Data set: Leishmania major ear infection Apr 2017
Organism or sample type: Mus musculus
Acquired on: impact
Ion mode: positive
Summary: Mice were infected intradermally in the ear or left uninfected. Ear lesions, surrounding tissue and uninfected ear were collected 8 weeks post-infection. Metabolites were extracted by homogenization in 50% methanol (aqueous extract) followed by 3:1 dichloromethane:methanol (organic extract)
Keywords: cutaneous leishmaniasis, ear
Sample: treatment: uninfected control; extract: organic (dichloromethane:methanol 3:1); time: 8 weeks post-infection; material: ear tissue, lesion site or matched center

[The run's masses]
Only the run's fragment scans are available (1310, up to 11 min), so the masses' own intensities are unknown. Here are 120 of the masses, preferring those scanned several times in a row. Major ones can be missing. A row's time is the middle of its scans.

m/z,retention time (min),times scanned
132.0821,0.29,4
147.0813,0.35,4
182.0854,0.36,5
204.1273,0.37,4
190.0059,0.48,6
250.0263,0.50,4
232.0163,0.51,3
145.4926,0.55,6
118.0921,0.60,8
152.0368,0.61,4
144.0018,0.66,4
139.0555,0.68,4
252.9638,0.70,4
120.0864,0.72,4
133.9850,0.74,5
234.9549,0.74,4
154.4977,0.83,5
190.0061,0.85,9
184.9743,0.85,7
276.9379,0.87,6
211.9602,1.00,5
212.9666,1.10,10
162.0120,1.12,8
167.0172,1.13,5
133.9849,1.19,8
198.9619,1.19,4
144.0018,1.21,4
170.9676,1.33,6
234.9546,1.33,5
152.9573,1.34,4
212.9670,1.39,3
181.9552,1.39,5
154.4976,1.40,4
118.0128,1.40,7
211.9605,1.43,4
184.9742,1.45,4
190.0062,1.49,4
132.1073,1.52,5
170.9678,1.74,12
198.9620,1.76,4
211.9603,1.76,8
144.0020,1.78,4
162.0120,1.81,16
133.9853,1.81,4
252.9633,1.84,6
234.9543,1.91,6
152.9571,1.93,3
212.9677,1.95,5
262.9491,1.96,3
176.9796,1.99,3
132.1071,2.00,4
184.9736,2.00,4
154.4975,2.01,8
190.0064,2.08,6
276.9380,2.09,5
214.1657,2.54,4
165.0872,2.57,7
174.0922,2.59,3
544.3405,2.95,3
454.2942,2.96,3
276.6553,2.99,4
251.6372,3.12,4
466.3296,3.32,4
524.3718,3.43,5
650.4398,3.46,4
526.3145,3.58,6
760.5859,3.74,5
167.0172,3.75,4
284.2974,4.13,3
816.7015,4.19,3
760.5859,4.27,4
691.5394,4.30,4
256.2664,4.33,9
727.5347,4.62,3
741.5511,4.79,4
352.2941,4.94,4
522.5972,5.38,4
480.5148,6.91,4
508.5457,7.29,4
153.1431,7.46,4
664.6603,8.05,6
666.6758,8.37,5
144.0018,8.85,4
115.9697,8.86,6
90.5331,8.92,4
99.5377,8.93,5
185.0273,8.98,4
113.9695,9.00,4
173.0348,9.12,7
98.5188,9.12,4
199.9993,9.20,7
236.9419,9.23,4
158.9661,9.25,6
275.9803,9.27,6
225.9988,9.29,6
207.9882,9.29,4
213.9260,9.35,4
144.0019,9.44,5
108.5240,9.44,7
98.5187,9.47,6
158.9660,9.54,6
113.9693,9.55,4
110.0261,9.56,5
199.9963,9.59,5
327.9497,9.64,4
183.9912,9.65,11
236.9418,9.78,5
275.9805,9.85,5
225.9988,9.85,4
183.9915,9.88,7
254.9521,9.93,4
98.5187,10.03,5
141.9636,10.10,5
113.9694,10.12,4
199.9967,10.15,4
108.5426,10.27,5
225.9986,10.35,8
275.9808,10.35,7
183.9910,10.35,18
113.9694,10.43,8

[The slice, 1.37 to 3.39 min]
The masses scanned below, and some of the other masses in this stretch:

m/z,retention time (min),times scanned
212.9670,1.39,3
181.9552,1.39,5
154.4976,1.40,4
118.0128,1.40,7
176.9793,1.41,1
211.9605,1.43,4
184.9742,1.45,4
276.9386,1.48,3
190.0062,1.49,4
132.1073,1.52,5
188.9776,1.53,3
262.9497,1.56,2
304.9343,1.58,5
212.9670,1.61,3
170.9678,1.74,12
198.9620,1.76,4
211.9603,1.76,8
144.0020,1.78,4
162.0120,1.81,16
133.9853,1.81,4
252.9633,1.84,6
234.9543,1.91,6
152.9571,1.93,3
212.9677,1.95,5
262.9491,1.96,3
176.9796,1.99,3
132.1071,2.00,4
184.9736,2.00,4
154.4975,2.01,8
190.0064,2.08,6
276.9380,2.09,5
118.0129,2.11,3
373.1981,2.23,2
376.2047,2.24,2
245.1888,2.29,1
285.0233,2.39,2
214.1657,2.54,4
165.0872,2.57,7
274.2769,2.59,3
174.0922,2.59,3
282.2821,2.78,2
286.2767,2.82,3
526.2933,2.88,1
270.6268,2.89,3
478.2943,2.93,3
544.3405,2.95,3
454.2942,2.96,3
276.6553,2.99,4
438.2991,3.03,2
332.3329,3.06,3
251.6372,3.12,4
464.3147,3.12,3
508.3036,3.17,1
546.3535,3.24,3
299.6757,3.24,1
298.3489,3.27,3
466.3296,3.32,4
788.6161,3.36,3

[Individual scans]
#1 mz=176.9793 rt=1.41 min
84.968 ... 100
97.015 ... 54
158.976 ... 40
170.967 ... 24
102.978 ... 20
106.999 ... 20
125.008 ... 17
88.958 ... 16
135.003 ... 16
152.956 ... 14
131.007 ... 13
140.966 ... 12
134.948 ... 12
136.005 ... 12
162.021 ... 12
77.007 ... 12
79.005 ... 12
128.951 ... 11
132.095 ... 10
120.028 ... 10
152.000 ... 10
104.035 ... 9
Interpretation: No confident match or formula.

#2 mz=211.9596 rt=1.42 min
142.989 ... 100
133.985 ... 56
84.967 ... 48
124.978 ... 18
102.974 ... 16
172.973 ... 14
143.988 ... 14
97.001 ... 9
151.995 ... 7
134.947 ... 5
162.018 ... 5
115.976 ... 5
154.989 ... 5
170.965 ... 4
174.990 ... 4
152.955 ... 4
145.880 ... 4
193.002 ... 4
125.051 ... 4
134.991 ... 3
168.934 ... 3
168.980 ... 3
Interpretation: Reads as inorganic or metal-containing ion.

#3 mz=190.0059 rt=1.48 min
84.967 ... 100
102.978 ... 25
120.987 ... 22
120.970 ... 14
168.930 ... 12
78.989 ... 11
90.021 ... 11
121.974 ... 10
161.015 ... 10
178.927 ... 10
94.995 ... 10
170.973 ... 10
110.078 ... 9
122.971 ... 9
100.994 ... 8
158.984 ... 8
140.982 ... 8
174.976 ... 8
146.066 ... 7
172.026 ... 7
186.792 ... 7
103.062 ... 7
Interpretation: Reads as inorganic or metal-containing ion. This scan alone may not settle the call.

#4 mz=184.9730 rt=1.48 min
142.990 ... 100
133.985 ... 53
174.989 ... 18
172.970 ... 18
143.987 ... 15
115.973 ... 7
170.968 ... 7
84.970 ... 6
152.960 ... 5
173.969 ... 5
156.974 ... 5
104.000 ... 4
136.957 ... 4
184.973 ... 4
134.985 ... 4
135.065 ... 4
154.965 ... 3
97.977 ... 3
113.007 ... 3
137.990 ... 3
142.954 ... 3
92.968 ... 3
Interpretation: Reads as inorganic or metal-containing ion.

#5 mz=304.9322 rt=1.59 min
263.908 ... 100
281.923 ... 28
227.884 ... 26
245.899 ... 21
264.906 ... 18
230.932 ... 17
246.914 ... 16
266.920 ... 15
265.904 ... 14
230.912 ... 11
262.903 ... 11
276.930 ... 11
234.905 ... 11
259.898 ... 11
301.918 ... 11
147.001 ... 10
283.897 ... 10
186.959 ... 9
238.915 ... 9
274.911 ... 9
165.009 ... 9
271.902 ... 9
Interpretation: Reads as inorganic or metal-containing ion. This scan alone may not settle the call.

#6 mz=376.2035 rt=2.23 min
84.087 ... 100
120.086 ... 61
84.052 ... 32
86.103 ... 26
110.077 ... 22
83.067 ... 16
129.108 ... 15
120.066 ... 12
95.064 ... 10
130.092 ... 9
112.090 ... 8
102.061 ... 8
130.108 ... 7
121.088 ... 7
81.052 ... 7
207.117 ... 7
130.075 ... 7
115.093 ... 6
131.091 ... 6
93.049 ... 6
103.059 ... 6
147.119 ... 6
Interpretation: Unknown.

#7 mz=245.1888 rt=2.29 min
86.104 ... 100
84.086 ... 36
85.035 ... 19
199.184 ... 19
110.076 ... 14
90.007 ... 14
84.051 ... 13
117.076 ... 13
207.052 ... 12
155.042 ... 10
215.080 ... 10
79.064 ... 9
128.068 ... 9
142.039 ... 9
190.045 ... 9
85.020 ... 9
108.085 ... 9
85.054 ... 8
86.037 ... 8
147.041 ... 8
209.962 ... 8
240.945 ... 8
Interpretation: Losses from the precursor: CH2O2 to 199.184.

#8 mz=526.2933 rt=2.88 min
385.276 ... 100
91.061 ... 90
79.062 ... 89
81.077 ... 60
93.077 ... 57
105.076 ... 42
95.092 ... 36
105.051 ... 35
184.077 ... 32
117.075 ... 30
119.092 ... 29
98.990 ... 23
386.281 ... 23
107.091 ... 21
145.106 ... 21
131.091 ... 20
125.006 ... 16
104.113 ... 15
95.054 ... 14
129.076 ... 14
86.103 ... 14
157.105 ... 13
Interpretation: The ion is best explained as C27H45NO7P+.
Peak formulas, by exact mass:
- m/z 184.077 C12H10NO+
- m/z 385.276 C25H37O3+ (C2H8NO4P lost)

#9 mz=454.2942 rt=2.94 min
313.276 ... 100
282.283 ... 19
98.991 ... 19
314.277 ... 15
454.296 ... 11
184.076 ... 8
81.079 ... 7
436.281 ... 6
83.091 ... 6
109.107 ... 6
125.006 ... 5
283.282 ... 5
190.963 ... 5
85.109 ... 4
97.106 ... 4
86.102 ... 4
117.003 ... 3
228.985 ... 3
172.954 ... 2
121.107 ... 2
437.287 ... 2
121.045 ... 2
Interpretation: The ion is C21H45NO7P+. Class: Glycerophospholipids.
Peak formulas, by exact mass:
- m/z 282.283 C18H36NO+ (C3H9O6P lost)
- m/z 313.276 C19H37O3+ (C2H8NO4P lost)
- m/z 436.281 C21H43NO6P+ (H2O lost)
- m/z 454.296 C21H45NO7P+ (precursor)

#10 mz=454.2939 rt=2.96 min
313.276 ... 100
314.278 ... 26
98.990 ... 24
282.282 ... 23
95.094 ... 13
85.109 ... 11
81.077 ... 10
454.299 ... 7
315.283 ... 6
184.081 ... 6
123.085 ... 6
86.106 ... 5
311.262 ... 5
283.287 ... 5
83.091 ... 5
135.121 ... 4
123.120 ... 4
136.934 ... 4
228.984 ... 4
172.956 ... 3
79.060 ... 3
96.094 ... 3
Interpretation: [M+H]+ of LPE 16:0, C21H44NO7P (rule-based lipid annotation).
Peak formulas, by exact mass:
- m/z 282.282 C18H36NO+ (C3H9O6P lost)
- m/z 311.262 C19H35O3+
- m/z 313.276 C19H37O3+ (C2H8NO4P lost)
- m/z 454.299 C21H45NO7P+ (precursor)

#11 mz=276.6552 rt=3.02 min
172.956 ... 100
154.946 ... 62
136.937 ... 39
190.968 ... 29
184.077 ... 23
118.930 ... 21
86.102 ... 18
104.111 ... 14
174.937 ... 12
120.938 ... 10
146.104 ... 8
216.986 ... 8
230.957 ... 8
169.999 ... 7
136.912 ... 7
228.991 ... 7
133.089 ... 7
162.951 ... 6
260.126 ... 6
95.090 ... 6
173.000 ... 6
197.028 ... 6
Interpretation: Reads as inorganic or metal-containing ion. This scan alone may not settle the call.

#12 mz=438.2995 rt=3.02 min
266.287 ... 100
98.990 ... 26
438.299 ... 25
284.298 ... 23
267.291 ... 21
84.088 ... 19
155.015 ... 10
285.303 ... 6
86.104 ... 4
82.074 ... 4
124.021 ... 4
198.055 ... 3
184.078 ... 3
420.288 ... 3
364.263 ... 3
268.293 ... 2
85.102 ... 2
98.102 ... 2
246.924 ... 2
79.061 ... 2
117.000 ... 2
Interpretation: Likely formula C21H44NO6P ([M+H]+, ion C21H45NO6P+). Class: Glycerophospholipids.
Peak formulas, by exact mass:
- m/z 266.287 C18H36N+ (C3H9O6P lost)
- m/z 284.298 C18H38NO+ (C3H7O5P lost)
- m/z 438.299 C21H45NO6P+ (precursor)

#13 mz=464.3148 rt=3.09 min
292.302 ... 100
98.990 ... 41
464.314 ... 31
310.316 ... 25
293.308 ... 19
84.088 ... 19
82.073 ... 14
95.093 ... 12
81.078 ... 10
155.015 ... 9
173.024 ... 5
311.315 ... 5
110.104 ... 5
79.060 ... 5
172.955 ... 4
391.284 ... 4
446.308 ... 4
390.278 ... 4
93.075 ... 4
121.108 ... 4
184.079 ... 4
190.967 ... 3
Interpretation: Probably LPE O-18:2, C23H46NO6P, as [M+H]+.

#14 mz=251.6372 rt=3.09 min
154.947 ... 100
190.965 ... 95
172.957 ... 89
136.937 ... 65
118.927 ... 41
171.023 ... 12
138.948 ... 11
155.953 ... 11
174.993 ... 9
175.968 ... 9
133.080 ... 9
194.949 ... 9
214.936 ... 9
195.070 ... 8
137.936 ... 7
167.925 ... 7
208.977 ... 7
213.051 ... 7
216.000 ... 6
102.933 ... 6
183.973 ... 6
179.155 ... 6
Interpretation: Reads as inorganic or metal-containing ion.

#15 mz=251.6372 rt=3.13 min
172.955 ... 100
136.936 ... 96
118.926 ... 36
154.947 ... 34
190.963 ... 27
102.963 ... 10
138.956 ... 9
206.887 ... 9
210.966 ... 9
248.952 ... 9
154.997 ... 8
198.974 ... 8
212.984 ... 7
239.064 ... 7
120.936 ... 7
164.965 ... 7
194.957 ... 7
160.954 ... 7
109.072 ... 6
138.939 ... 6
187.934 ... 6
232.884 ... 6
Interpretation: Reads as inorganic or metal-containing ion.

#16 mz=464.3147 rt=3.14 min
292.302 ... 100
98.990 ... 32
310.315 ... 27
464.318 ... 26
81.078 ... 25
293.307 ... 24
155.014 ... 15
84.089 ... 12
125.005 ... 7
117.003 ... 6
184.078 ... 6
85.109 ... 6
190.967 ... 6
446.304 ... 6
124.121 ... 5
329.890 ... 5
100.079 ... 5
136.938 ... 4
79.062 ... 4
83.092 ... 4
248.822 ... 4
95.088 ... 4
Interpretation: Probably LPE O-18:2, C23H46NO6P, as [M+H]+.
Peak formulas, by exact mass:
- m/z 292.302 C20H38N+ (C3H9O6P lost)
- m/z 310.315 C20H40NO+ (C3H7O5P lost)
- m/z 446.304 C23H45NO5P+ (H2O lost)
- m/z 464.318 C23H47NO6P+ (precursor)

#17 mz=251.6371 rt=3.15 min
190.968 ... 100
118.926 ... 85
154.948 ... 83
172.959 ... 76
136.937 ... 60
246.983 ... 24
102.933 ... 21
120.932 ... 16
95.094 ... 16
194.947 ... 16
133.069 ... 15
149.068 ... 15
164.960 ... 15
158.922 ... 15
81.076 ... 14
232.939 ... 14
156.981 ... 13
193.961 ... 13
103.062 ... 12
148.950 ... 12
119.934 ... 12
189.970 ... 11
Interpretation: Reads as inorganic or metal-containing ion. This scan alone may not settle the call.

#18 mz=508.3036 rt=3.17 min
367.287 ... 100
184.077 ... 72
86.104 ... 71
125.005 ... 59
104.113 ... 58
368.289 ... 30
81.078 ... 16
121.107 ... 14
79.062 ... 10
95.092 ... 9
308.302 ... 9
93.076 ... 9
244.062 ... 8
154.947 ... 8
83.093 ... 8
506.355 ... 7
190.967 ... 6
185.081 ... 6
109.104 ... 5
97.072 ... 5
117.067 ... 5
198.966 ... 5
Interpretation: The ion is C24H47NO8P+.

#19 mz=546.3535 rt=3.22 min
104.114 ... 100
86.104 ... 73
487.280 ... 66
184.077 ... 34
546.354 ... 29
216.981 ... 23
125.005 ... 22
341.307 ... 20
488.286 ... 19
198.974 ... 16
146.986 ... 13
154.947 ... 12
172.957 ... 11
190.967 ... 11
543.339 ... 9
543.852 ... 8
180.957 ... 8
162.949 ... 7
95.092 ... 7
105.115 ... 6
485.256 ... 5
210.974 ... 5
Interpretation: Best ion formula, uncertain: C26H54NNaO7P+.

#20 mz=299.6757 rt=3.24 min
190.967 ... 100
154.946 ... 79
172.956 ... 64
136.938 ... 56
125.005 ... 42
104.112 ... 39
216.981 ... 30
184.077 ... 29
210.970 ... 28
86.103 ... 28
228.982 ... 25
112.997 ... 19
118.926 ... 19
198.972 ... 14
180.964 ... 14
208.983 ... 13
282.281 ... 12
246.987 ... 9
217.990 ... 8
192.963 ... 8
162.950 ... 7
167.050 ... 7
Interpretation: Reads as inorganic or metal-containing ion.

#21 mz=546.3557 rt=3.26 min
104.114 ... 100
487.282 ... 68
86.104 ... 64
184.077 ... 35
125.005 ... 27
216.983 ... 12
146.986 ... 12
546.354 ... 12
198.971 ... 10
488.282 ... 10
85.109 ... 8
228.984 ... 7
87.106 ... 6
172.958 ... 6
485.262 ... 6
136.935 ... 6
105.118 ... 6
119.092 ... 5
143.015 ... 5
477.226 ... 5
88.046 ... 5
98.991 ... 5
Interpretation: Best ion formula, uncertain: C28H53NO7P+. Some main peaks are unassigned, so the spectrum may be mixed.

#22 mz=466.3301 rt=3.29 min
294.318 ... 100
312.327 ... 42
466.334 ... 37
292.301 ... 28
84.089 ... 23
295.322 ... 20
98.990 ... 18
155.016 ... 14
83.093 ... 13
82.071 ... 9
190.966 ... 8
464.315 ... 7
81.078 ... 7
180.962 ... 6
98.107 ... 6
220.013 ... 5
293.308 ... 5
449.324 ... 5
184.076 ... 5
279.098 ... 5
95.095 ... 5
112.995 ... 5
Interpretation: Tentatively the lipid LPE O-18:1 (C23H48NO6P, [M+H]+).
Peak formulas, by exact mass:
- m/z 292.301 C20H38N+
- m/z 294.318 C20H40N+ (C3H9O6P lost)
- m/z 312.327 C20H42NO+ (C3H7O5P lost)
- m/z 466.334 C23H49NO6P+ (precursor)

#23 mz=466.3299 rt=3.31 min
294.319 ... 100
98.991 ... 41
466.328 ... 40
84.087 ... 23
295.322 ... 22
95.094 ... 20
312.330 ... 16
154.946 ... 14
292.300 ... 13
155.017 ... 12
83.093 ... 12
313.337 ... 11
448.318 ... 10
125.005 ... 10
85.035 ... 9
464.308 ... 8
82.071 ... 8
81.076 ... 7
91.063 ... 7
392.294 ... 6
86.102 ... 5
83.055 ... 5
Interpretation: Probably LPE O-18:1, C23H48NO6P, as [M+H]+.
Peak formulas, by exact mass:
- m/z 292.300 C20H38N+
- m/z 294.319 C20H40N+ (C3H9O6P lost)
- m/z 312.330 C20H42NO+ (C3H7O5P lost)
- m/z 392.294 C20H43NO4P+ (C3H6O2 lost)
- m/z 448.318 C23H47NO5P+ (H2O lost)
- m/z 466.328 C23H49NO6P+ (precursor)

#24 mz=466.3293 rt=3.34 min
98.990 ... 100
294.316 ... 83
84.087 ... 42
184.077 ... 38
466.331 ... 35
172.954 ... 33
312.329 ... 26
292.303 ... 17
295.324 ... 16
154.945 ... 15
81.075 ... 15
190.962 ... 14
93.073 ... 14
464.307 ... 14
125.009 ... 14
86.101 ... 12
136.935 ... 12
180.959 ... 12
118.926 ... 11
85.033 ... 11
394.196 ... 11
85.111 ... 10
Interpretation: Best ion formula, uncertain: C23H49NO6P+. Some main peaks are unassigned, so the spectrum may be mixed.

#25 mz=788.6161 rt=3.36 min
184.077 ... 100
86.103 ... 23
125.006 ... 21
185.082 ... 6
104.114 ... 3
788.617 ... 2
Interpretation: Likely formula C44H86NO8P ([M+H]+, ion C44H87NO8P+). Class: Glycerophospholipids.
Peak formulas, by exact mass:
- m/z 184.077 C12H10NO+
- m/z 788.617 C44H87NO8P+ (precursor)

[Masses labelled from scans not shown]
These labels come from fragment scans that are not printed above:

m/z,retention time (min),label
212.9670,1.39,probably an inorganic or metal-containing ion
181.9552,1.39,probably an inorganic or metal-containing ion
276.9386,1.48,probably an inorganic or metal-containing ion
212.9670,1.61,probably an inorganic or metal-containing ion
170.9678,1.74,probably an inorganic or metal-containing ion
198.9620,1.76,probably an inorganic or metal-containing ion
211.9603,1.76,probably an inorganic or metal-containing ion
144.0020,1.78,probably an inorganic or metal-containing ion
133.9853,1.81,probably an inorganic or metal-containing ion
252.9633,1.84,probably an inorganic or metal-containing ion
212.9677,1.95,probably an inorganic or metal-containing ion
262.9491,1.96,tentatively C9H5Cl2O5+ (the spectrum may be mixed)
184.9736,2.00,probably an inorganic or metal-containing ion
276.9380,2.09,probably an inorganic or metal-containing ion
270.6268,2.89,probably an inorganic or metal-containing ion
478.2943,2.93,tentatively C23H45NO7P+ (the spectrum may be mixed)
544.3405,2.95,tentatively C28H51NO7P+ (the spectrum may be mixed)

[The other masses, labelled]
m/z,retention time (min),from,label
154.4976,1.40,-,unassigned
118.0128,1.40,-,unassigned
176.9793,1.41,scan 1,unassigned
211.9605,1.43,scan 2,probably an inorganic or metal-containing ion
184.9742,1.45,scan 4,probably an inorganic or metal-containing ion
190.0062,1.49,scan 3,probably an inorganic or metal-containing ion
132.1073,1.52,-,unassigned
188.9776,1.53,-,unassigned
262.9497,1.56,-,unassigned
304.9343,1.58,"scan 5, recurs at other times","probably an inorganic or metal-containing ion (perhaps background, or a peak's tail)"
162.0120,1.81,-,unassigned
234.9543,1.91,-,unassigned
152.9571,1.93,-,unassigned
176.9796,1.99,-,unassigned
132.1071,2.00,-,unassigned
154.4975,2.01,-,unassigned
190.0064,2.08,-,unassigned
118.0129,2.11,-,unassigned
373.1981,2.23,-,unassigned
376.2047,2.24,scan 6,unassigned
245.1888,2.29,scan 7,unassigned
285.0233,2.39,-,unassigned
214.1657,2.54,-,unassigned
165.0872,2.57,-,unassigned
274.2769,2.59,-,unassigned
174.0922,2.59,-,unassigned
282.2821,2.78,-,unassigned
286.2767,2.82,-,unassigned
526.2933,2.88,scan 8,C27H45NO7P+
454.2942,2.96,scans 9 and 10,"LPE 16:0, C21H44NO7P [M+H]+"
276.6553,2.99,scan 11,probably an inorganic or metal-containing ion
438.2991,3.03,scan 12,probably C21H44NO6P [M+H]+
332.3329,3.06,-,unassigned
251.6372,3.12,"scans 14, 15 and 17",probably an inorganic or metal-containing ion
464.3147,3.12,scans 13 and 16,"likely LPE O-18:2, C23H46NO6P [M+H]+"
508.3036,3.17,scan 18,probably C24H47NO8P+
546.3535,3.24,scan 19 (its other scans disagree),tentatively C26H54NNaO7P+
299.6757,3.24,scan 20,probably an inorganic or metal-containing ion
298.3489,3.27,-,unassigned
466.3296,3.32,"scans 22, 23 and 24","likely LPE O-18:1, C23H48NO6P [M+H]+"
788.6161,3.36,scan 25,probably C44H86NO8P [M+H]+